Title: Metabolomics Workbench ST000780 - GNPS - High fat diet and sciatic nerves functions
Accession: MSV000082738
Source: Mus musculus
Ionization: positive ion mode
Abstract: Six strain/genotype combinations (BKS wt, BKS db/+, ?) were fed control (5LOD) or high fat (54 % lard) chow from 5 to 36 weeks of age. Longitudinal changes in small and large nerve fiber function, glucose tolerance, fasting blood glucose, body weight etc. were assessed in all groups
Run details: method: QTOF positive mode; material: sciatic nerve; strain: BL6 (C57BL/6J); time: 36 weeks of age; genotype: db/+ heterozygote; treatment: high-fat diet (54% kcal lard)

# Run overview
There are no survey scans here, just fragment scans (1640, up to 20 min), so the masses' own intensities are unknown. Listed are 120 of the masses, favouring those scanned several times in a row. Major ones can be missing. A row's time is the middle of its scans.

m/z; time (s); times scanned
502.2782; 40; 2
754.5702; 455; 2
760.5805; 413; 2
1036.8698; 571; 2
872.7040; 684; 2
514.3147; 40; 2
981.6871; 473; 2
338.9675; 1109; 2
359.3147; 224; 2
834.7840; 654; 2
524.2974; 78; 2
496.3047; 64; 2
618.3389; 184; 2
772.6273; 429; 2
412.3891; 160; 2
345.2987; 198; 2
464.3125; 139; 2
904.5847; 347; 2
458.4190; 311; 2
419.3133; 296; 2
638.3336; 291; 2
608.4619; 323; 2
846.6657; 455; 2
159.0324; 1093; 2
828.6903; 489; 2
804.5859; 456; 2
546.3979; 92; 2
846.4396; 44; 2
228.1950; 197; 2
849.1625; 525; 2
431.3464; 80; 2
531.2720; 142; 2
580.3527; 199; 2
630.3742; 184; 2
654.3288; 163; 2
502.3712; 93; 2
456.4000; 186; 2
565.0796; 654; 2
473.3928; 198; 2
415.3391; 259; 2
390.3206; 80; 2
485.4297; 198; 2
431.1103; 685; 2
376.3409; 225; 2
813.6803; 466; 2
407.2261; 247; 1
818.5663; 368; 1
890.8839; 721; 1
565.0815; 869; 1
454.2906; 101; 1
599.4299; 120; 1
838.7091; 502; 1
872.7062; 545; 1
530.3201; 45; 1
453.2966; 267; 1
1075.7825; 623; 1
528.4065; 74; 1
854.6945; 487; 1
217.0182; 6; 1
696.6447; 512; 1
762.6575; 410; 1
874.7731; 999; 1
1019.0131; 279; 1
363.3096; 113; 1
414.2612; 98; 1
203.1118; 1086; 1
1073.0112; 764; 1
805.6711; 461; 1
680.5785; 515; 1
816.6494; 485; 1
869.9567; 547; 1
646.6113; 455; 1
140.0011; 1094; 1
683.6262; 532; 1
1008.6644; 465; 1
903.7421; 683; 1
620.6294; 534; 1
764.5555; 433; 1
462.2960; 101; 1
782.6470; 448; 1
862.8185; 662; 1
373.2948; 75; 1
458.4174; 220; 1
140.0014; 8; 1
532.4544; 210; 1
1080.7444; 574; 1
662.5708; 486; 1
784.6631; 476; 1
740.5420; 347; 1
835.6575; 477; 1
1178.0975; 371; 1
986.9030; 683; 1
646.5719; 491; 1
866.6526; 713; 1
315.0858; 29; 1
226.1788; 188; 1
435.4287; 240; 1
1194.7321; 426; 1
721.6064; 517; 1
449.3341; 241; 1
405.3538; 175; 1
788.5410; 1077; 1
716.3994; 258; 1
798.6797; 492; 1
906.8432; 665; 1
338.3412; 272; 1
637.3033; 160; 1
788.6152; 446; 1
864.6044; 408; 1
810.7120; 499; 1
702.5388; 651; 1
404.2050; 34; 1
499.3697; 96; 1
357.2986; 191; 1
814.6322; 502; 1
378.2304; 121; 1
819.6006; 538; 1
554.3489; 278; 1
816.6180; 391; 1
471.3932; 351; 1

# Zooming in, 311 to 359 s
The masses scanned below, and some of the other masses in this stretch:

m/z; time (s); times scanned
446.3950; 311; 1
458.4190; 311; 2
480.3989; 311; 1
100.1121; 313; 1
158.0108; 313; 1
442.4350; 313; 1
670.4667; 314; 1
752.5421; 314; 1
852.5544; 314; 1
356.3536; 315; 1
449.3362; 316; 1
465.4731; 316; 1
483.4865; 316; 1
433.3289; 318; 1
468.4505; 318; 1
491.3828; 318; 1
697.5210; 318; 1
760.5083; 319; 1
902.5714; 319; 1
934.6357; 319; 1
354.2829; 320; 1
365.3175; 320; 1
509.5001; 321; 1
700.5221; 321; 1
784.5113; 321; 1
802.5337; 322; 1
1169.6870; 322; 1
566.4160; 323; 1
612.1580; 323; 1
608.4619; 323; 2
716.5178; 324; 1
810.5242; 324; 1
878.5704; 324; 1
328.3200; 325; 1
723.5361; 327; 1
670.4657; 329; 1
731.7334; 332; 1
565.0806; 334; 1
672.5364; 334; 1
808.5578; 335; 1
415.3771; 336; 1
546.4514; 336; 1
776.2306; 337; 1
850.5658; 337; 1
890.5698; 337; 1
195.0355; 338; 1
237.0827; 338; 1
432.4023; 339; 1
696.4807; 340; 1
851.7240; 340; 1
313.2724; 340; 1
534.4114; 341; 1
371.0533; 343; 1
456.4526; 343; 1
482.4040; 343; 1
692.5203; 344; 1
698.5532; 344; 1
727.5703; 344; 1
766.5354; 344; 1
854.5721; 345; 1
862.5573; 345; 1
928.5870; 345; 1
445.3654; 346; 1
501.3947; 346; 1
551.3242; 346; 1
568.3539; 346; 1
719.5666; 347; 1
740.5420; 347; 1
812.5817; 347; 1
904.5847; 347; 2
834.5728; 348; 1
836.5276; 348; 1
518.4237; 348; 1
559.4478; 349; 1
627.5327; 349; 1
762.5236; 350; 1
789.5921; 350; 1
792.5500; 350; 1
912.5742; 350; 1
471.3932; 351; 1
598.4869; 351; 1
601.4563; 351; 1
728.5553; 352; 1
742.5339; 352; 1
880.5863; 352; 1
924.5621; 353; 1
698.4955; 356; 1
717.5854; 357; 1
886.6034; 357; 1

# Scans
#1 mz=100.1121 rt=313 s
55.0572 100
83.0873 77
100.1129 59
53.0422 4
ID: Ion formula C6H14N+; adduct and structure open.

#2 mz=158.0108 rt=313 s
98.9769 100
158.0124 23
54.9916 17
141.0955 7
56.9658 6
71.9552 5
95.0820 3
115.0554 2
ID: Reads as inorganic or metal-containing ion.

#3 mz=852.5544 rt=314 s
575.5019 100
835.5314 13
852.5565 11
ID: Likely formula C43H79O13P ([M+NH4]+, ion C43H83NO13P+).
Peak formulas, by exact mass:
575.5019 C37H67O4+
835.5314 C43H80O13P+ loss of NH3
852.5565 C43H83NO13P+ precursor

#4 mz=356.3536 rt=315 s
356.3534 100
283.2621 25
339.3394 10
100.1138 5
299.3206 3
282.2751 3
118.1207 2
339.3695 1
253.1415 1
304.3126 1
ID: Tentative composition C22H46NO2+.
Possible structures for C22H45NO2 [M+H]+ (probability):
0.11 2-(diethylamino)ethyl hexadecanoate, CCCCCCCCCCCCCCCC(=O)OCCN(CC)CC
0.03 CCCCCCCCCCCCCCCC(=O)OCCNCC(C)C (in silico)
0.86 not listed
Peak formulas, by exact mass:
283.2621 C18H35O2+ loss of C4H11N
356.3534 C22H46NO2+ precursor

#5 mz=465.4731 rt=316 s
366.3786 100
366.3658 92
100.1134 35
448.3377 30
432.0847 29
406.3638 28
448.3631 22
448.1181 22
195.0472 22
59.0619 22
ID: Tentative composition C30H61N2O+. This scan alone may not settle the call.

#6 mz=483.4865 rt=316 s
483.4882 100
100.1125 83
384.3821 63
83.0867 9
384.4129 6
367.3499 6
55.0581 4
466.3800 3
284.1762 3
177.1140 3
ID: Tentative composition C30H63N2O2+.
Peak formulas, by exact mass:
83.0867 C6H11+
100.1125 C6H14N+
384.3821 C24H50NO2+ loss of C6H13N
483.4882 C30H63N2O2+ precursor

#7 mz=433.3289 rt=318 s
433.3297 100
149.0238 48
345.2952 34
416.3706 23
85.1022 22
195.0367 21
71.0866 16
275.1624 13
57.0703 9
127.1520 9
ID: Ion formula C27H45O4+; adduct and structure open. This scan alone may not settle the call.

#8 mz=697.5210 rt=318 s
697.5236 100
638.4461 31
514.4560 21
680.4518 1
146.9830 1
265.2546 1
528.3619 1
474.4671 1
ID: Ion formula C37H75N2NaO6P+; adduct and structure open.

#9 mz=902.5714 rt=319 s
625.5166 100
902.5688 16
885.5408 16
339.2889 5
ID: Likely formula C47H81O13P ([M+NH4]+, ion C47H85NO13P+).
Peak formulas, by exact mass:
339.2889 C21H39O3+
902.5688 C47H85NO13P+ precursor

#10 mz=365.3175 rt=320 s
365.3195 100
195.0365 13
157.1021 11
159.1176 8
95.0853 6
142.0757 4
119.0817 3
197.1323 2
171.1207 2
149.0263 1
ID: Ion formula C27H41+; adduct and structure open. This scan alone may not settle the call.
Peak formulas, by exact mass:
95.0853 C7H11+
157.1021 C12H13+
159.1176 C12H15+
197.1323 C15H17+
365.3195 C27H41+ precursor

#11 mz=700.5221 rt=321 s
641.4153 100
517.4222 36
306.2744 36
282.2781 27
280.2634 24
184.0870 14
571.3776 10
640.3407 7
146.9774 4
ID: Tentative composition C39H75NO7P+.

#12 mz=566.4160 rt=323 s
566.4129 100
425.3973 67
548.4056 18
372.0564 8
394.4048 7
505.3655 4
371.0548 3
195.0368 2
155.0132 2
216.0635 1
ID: lysophosphatidylethanolamine; LPE 24:0; C29H60NO7P; [M+H]+.
Peak formulas, by exact mass:
394.4048 C26H52NO+
425.3973 C27H53O3+
505.3655 C27H54O6P+ loss of C2H7NO
548.4056 C29H59NO6P+ loss of H2O
566.4129 C29H61NO7P+ precursor

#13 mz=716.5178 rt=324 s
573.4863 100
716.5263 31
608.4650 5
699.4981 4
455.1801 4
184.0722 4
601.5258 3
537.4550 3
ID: Tentative formulas, best first: C39H75NO8P+, score 0.26.

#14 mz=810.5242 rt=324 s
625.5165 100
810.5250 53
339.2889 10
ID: Ion formula C44H77NO10P+; adduct and structure open.

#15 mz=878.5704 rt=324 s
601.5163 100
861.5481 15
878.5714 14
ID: Likely formula C45H81O13P ([M+NH4]+, ion C45H85NO13P+).
Peak formulas, by exact mass:
601.5163 C39H69O4+
861.5481 C45H82O13P+ loss of NH3
878.5714 C45H85NO13P+ precursor

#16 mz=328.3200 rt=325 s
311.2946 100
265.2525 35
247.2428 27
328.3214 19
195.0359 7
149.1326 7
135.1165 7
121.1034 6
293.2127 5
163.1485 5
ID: Probably FA 18:1 ethyl ester, C20H38O2, as [M+NH4]+.
Peak formulas, by exact mass:
135.1165 C10H15+
149.1326 C11H17+
163.1485 C12H19+
247.2428 C18H31+
265.2525 C18H33O+
311.2946 C20H39O2+ loss of NH3
328.3214 C20H42NO2+ precursor

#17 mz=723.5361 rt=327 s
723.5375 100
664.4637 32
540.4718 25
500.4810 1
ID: A weak lead: SM 34:2;O2, C39H77N2O6P, [M+Na]+.
Peak formulas, by exact mass:
664.4637 C36H68NNaO6P+ loss of C3H9N
723.5375 C39H77N2NaO6P+ precursor

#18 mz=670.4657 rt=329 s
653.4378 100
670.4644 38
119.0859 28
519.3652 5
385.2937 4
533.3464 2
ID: Likely formula C40H60O7 ([M+NH4]+, ion C40H64NO7+).
Peak formulas, by exact mass:
119.0859 C9H11+
519.3652 C31H51O6+
653.4378 C40H61O7+ loss of NH3
670.4644 C40H64NO7+ precursor

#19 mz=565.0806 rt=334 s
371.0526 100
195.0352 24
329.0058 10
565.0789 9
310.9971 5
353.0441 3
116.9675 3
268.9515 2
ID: Tentative formulas, best first: C27H22N2O8PS+, score 0.13.

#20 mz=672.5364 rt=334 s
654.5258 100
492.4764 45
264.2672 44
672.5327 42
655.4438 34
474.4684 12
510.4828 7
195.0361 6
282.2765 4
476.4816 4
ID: HexCer 18:1;O2/14:0, C38H73NO8, [M+H]+; hexosylceramide by its class-specific fragments.
Peak formulas, by exact mass:
264.2672 C18H34N+
474.4684 C32H60NO+
492.4764 C32H62NO2+

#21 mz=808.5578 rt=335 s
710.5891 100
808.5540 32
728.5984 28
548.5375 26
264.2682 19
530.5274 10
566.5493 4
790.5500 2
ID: Likely formula C42H81NO11S ([M+H]+, ion C42H82NO11S+). Likely class: Sphingolipids.
Possible structures for C42H81NO11S [M+H]+ (probability):
0.23 CCCCCCCCCCCCCC=CC(O)C(COC1OC(CO)C(OS(=O)(=O)O)C(O)C1O)NC(=O)CCCCCCCCCCCCCCCCC
0.04 CCCCCC=CC(O)C(COC1OC(CO)C(O)C(OSOOO)C1O)NC(=O)CCCCCCCCCCCCCCCCCCCCCCCCC
0.73 not listed
Peak formulas, by exact mass:
264.2682 C18H34N+
530.5274 C36H68NO+
548.5375 C36H70NO2+
566.5493 C36H72NO3+
710.5891 C42H80NO7+ loss of H2O4S
808.5540 C42H82NO11S+ precursor

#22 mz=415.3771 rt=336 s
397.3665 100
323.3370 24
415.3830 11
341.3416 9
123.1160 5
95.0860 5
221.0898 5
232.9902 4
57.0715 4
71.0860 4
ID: A weak lead: MG 22:0, C25H50O4, [M+H]+.
Peak formulas, by exact mass:
95.0860 C7H11+
123.1160 C9H15+
341.3416 C22H45O2+ loss of C3H6O2
397.3665 C25H49O3+ loss of H2O
415.3830 C25H51O4+ precursor

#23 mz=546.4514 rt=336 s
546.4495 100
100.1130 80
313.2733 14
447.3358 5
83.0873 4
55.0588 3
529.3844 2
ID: Tentative formulas, best first: C34H60NO4+, score 0.36. Low-mass fragments fit 100.1130 C6H14N+.

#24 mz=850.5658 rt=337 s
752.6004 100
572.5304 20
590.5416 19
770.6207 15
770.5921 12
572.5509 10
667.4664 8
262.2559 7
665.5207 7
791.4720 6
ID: A weak lead: SHexCer 38:2;O3, C44H83NO12S, [M+H]+.
Peak formulas, by exact mass:
572.5304 C42H68+•
590.5416 C42H70O+•
667.4664 C34H67O12+
752.6004 C44H82NO8+ loss of H2O4S
770.6207 C44H84NO9+ loss of SO3

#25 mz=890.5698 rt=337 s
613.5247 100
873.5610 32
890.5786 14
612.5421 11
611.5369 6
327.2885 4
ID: Ion formula C46H85NO13P+; adduct and structure open. This scan alone may not settle the call.

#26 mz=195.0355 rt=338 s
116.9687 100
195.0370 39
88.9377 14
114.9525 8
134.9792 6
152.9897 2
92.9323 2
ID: Reads as inorganic or metal-containing ion.

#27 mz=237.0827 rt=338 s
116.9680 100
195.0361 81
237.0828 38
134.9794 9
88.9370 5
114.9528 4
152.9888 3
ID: Reads as inorganic or metal-containing ion.

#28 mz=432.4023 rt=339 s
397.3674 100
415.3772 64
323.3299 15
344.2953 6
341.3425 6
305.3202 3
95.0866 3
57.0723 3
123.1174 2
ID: Appears at about the same time as scan 22, and together they fit one molecule, C25H50O4, as [M+H]+ there and [M+NH4]+ here. A weak lead: MG 22:0, C25H50O4, [M+NH4]+.
Peak formulas, by exact mass:
323.3299 C22H43O+
341.3425 C22H45O2+ loss of C3H9NO2
397.3674 C25H49O3+ loss of H2O + NH3
415.3772 C25H51O4+ loss of NH3

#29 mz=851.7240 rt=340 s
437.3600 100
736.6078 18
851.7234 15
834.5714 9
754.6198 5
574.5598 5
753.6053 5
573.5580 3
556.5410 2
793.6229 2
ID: Elutes with scan 22, and the two masses fit one molecule, C25H50O4, as [M+H]+ there and [2M+Na]+ here. A weak lead: MG 22:0, C25H50O4, [2M+Na]+. Another ion of the same compound would help confirm this.

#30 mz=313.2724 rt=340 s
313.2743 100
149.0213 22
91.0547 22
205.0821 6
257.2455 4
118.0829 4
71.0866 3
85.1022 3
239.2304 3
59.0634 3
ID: Tentative composition C19H37O3+. The call may need more than this one scan.

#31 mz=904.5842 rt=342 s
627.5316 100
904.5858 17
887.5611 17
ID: Probably PI 38:4, C47H83O13P, as [M+NH4]+.
Peak formulas, by exact mass:
887.5611 C47H84O13P+ loss of NH3
904.5858 C47H87NO13P+ precursor

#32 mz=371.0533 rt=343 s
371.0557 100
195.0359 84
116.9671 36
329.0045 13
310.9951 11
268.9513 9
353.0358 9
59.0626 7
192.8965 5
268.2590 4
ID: Reads as metal adduct ion.

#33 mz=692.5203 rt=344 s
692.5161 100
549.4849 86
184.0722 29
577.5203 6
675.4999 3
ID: Tentative formulas, best first: C37H75NO8P+, score 0.68. Top candidate: [M+H]+ of C37H74NO8P. Assuming C37H75NO8P+: peaks explained: 549.4849 C35H65O4+, 184.0722 C5H15NO4P+.

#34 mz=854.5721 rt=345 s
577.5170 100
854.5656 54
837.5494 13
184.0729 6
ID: Level 3: PI 34:1 | C43H81O13P | [M+NH4]+.
Peak formulas, by exact mass:
577.5170 C37H69O4+
837.5494 C43H82O13P+ loss of NH3

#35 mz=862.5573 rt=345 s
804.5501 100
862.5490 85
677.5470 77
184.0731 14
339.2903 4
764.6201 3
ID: phosphatidylserine; PS 42:7; C48H80NO10P; [M+H]+.
Peak formulas, by exact mass:
804.5501 C46H79NO8P+ loss of C2H2O2

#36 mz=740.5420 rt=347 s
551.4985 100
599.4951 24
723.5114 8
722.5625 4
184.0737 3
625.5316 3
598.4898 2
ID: phosphatidylglycerol (or its isomer BMP); PG 32:0; C38H75O10P; [M+NH4]+.

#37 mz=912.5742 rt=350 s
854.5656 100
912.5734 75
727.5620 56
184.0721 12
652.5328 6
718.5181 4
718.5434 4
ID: Fragments are those of a phosphatidylserine. Mass fits PS 46:10, C52H82NO10P, as [M+H]+.
Peak formulas, by exact mass:
854.5656 C50H81NO8P+ loss of C2H2O2
912.5734 C52H83NO10P+ precursor

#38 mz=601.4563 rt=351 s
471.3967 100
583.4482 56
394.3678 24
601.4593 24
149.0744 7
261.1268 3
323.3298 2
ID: Likely formula C33H64N2O5S ([M+H]+, ion C33H65N2O5S+).
Possible structures for C33H64N2O5S [M+H]+ (probability):
0.19 CCCCCCCCCCCCCCCCCCCCCC(=O)SCCNC(=O)CCNC(=O)C(O)C(C)(C)CO (in silico)
0.81 not listed
Peak formulas, by exact mass:
149.0744 C5H13N2OS+
394.3678 C25H48NO2+
583.4482 C33H63N2O4S+ loss of H2O
601.4593 C33H65N2O5S+ precursor

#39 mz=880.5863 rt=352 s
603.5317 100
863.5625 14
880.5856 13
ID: Likely formula C45H83O13P ([M+NH4]+, ion C45H87NO13P+). Likely class: Glycerophospholipids.
Peak formulas, by exact mass:
863.5625 C45H84O13P+ loss of NH3
880.5856 C45H87NO13P+ precursor

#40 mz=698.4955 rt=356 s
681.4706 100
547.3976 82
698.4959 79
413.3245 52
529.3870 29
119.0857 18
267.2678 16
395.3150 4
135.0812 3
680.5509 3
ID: Tentative composition C42H68NO7+.
Possible structures for C42H64O7 [M+NH4]+ (probability):
0.23 CCCCCCCCCCCCCCCCCC(=O)OCC(O)C1OC(c2ccc(C)c(C)c2)OC2COC(c3ccc(C)c(C)c3)OC21
0.77 not listed
Peak formulas, by exact mass:
119.0857 C9H11+
267.2678 C18H35O+
413.3245 C24H45O5+
529.3870 C33H53O5+
547.3976 C33H55O6+
681.4706 C42H65O7+ loss of NH3
698.4959 C42H68NO7+ precursor

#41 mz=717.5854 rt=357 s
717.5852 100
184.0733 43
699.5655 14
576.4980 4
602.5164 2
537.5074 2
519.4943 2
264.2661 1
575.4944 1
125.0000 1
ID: [M+H]+ of SM 35:1;O2, C40H81N2O6P (rule-based lipid annotation).
Peak formulas, by exact mass:
184.0733 C5H15NO4P+
537.5074 C38H65O+
717.5852 C40H82N2O6P+ precursor

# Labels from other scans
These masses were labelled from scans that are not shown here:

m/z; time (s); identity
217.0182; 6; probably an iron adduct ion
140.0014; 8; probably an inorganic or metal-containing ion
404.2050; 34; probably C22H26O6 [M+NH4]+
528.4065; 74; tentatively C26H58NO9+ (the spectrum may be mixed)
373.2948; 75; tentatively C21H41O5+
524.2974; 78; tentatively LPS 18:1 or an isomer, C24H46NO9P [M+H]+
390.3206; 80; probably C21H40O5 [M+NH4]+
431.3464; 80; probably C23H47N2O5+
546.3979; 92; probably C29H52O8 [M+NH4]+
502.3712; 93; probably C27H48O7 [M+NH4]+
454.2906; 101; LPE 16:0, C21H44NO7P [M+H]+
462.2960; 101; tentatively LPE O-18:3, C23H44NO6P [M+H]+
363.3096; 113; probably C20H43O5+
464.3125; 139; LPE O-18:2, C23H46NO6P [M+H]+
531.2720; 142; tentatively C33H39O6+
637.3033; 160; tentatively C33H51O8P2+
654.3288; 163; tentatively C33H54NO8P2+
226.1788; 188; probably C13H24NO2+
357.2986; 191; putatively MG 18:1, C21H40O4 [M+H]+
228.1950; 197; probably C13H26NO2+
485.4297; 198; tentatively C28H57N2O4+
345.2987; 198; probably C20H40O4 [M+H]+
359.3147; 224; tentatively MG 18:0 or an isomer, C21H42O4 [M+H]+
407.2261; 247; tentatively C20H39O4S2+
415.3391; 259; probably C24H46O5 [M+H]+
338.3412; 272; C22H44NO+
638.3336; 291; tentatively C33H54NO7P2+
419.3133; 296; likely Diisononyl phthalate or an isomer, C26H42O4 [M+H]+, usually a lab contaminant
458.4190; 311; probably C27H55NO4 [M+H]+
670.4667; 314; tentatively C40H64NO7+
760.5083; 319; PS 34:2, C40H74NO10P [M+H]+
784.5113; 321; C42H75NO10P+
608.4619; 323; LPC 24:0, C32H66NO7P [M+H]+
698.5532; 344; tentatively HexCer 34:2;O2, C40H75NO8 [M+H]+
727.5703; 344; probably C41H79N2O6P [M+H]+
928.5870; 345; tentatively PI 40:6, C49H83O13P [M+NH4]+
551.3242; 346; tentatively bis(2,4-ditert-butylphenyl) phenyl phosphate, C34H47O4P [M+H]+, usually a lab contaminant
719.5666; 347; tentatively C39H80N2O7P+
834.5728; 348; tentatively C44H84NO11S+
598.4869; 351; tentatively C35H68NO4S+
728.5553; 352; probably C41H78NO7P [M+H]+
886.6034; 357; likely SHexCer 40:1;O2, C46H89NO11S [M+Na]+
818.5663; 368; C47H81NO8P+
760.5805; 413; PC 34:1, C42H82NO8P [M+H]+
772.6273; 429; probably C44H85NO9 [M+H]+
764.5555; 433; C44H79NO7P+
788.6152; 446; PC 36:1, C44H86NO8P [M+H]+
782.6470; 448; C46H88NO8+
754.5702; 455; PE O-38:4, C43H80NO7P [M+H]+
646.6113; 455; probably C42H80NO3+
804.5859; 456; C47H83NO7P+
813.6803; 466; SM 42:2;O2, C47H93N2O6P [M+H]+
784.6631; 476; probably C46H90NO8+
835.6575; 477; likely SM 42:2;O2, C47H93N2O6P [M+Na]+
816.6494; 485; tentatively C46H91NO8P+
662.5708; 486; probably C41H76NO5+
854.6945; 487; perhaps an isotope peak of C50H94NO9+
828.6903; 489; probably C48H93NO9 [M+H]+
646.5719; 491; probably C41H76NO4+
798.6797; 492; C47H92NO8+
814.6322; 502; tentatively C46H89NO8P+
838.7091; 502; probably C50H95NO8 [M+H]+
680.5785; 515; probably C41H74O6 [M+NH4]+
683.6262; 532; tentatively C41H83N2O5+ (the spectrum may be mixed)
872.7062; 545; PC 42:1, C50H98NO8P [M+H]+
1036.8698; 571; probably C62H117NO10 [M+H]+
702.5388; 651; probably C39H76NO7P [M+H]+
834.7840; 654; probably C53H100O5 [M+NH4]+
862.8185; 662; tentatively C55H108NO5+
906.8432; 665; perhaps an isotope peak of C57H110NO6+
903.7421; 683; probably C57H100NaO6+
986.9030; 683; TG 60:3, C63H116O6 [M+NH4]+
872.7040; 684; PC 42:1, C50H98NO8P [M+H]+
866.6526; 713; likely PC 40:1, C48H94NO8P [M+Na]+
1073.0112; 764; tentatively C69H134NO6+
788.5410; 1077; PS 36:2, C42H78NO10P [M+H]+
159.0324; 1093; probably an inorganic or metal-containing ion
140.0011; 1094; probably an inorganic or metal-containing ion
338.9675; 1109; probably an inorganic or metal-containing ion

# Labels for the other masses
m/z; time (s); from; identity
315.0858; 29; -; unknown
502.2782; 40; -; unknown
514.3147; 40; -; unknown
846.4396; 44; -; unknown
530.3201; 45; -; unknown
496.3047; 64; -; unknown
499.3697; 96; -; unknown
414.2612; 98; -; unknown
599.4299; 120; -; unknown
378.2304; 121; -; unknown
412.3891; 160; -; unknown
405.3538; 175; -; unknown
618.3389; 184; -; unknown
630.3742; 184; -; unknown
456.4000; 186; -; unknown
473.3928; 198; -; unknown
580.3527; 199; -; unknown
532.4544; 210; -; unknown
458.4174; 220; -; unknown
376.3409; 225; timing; probably [M+NH4]+ of the molecule that gives 359.3147 (tentatively MG 18:0 or an isomer)
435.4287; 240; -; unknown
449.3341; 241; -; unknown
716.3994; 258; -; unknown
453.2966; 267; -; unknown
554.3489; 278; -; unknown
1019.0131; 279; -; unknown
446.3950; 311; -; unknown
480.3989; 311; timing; probably [M+Na]+ of the molecule that gives 458.4190 (C27H55NO4)
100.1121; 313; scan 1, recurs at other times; probably C6H14N+ (perhaps background, or a peak's tail)
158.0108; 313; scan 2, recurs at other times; probably an inorganic or metal-containing ion (perhaps background, or a peak's tail)
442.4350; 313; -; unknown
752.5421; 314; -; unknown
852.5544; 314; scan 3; probably C43H79O13P [M+NH4]+
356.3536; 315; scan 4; tentatively C22H46NO2+
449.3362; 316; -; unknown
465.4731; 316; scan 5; tentatively C30H61N2O+
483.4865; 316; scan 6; tentatively C30H63N2O2+
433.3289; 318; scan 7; probably C27H45O4+
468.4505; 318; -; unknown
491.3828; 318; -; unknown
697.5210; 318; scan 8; probably C37H75N2NaO6P+
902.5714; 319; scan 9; probably C47H81O13P [M+NH4]+
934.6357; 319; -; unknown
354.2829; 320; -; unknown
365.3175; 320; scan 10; probably C27H41+
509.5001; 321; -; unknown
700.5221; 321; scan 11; tentatively C39H75NO7P+
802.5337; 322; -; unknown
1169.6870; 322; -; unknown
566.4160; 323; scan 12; LPE 24:0, C29H60NO7P [M+H]+
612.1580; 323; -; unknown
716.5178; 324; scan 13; unknown
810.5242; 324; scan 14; probably C44H77NO10P+
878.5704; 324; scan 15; probably C45H81O13P [M+NH4]+
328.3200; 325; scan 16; likely FA 18:1 ethyl ester, C20H38O2 [M+NH4]+
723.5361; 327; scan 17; tentatively SM 34:2;O2, C39H77N2O6P [M+Na]+
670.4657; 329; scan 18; probably C40H60O7 [M+NH4]+
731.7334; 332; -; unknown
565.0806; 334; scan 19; unknown
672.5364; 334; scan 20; HexCer 18:1;O2/14:0, C38H73NO8 [M+H]+
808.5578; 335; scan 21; probably C42H81NO11S [M+H]+
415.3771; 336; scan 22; tentatively MG 22:0, C25H50O4 [M+H]+
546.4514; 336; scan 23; unknown
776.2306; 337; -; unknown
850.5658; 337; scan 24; tentatively SHexCer 38:2;O3, C44H83NO12S [M+H]+
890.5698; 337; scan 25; probably C46H85NO13P+
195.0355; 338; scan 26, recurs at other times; probably an inorganic or metal-containing ion (perhaps background, or a peak's tail)
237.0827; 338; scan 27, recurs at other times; probably an inorganic or metal-containing ion (perhaps background, or a peak's tail)
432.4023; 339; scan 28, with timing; probably [M+NH4]+ of the molecule that gives 415.3771 (tentatively MG 22:0)
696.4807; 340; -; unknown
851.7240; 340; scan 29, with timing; probably [2M+Na]+ of the molecule that gives 415.3771 (tentatively MG 22:0)
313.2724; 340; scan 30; tentatively C19H37O3+
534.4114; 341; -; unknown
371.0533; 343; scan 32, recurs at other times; probably a metal adduct ion (perhaps background, or a peak's tail)
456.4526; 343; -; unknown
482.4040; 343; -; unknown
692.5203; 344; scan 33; unknown
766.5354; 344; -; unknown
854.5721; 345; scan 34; PI 34:1, C43H81O13P [M+NH4]+
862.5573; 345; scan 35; PS 42:7, C48H80NO10P [M+H]+
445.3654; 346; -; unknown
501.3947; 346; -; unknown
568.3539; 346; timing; probably [M+NH4]+ of the molecule that gives 551.3242 (tentatively bis(2,4-ditert-butylphenyl) phenyl phosphate), usually a lab contaminant
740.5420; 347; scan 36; PG 32:0 or its isomer BMP, C38H75O10P [M+NH4]+
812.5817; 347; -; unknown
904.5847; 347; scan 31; likely PI 38:4, C47H83O13P [M+NH4]+
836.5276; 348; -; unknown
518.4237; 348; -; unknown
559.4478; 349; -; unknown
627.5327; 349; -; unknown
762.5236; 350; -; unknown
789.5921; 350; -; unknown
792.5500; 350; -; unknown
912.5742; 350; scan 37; PS 46:10, C52H82NO10P [M+H]+
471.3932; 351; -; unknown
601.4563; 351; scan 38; probably C33H64N2O5S [M+H]+
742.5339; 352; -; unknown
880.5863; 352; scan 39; probably C45H83O13P [M+NH4]+
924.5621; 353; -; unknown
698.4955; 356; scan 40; tentatively C42H68NO7+
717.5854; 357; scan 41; SM 35:1;O2, C40H81N2O6P [M+H]+
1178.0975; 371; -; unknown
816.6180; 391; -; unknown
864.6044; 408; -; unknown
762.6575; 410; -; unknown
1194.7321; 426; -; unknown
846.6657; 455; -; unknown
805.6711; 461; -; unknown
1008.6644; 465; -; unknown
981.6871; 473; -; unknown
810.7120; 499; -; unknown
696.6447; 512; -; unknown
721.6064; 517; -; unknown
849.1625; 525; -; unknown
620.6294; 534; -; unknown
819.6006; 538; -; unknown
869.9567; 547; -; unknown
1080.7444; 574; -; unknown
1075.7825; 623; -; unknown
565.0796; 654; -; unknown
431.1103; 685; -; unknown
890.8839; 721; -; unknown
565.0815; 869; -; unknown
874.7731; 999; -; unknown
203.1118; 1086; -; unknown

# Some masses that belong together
- At 224 s, 2 masses probably come from one molecule, tentatively MG 18:0 or an isomer (C21H42O4): 359.3147 [M+H]+ and 376.3409 [M+NH4]+.
- At 311 s, 2 masses probably come from one molecule, C27H55NO4: 458.4190 [M+H]+ and 480.3989 [M+Na]+.
- At 336 s, 3 masses probably come from one molecule, tentatively MG 22:0 (C25H50O4): 415.3771 [M+H]+, 432.4023 [M+NH4]+ and 851.7240 [2M+Na]+.
- At 346 s, 2 masses probably come from one molecule, tentatively bis(2,4-ditert-butylphenyl) phenyl phosphate (C34H47O4P), usually a lab contaminant: 551.3242 [M+H]+ and 568.3539 [M+NH4]+.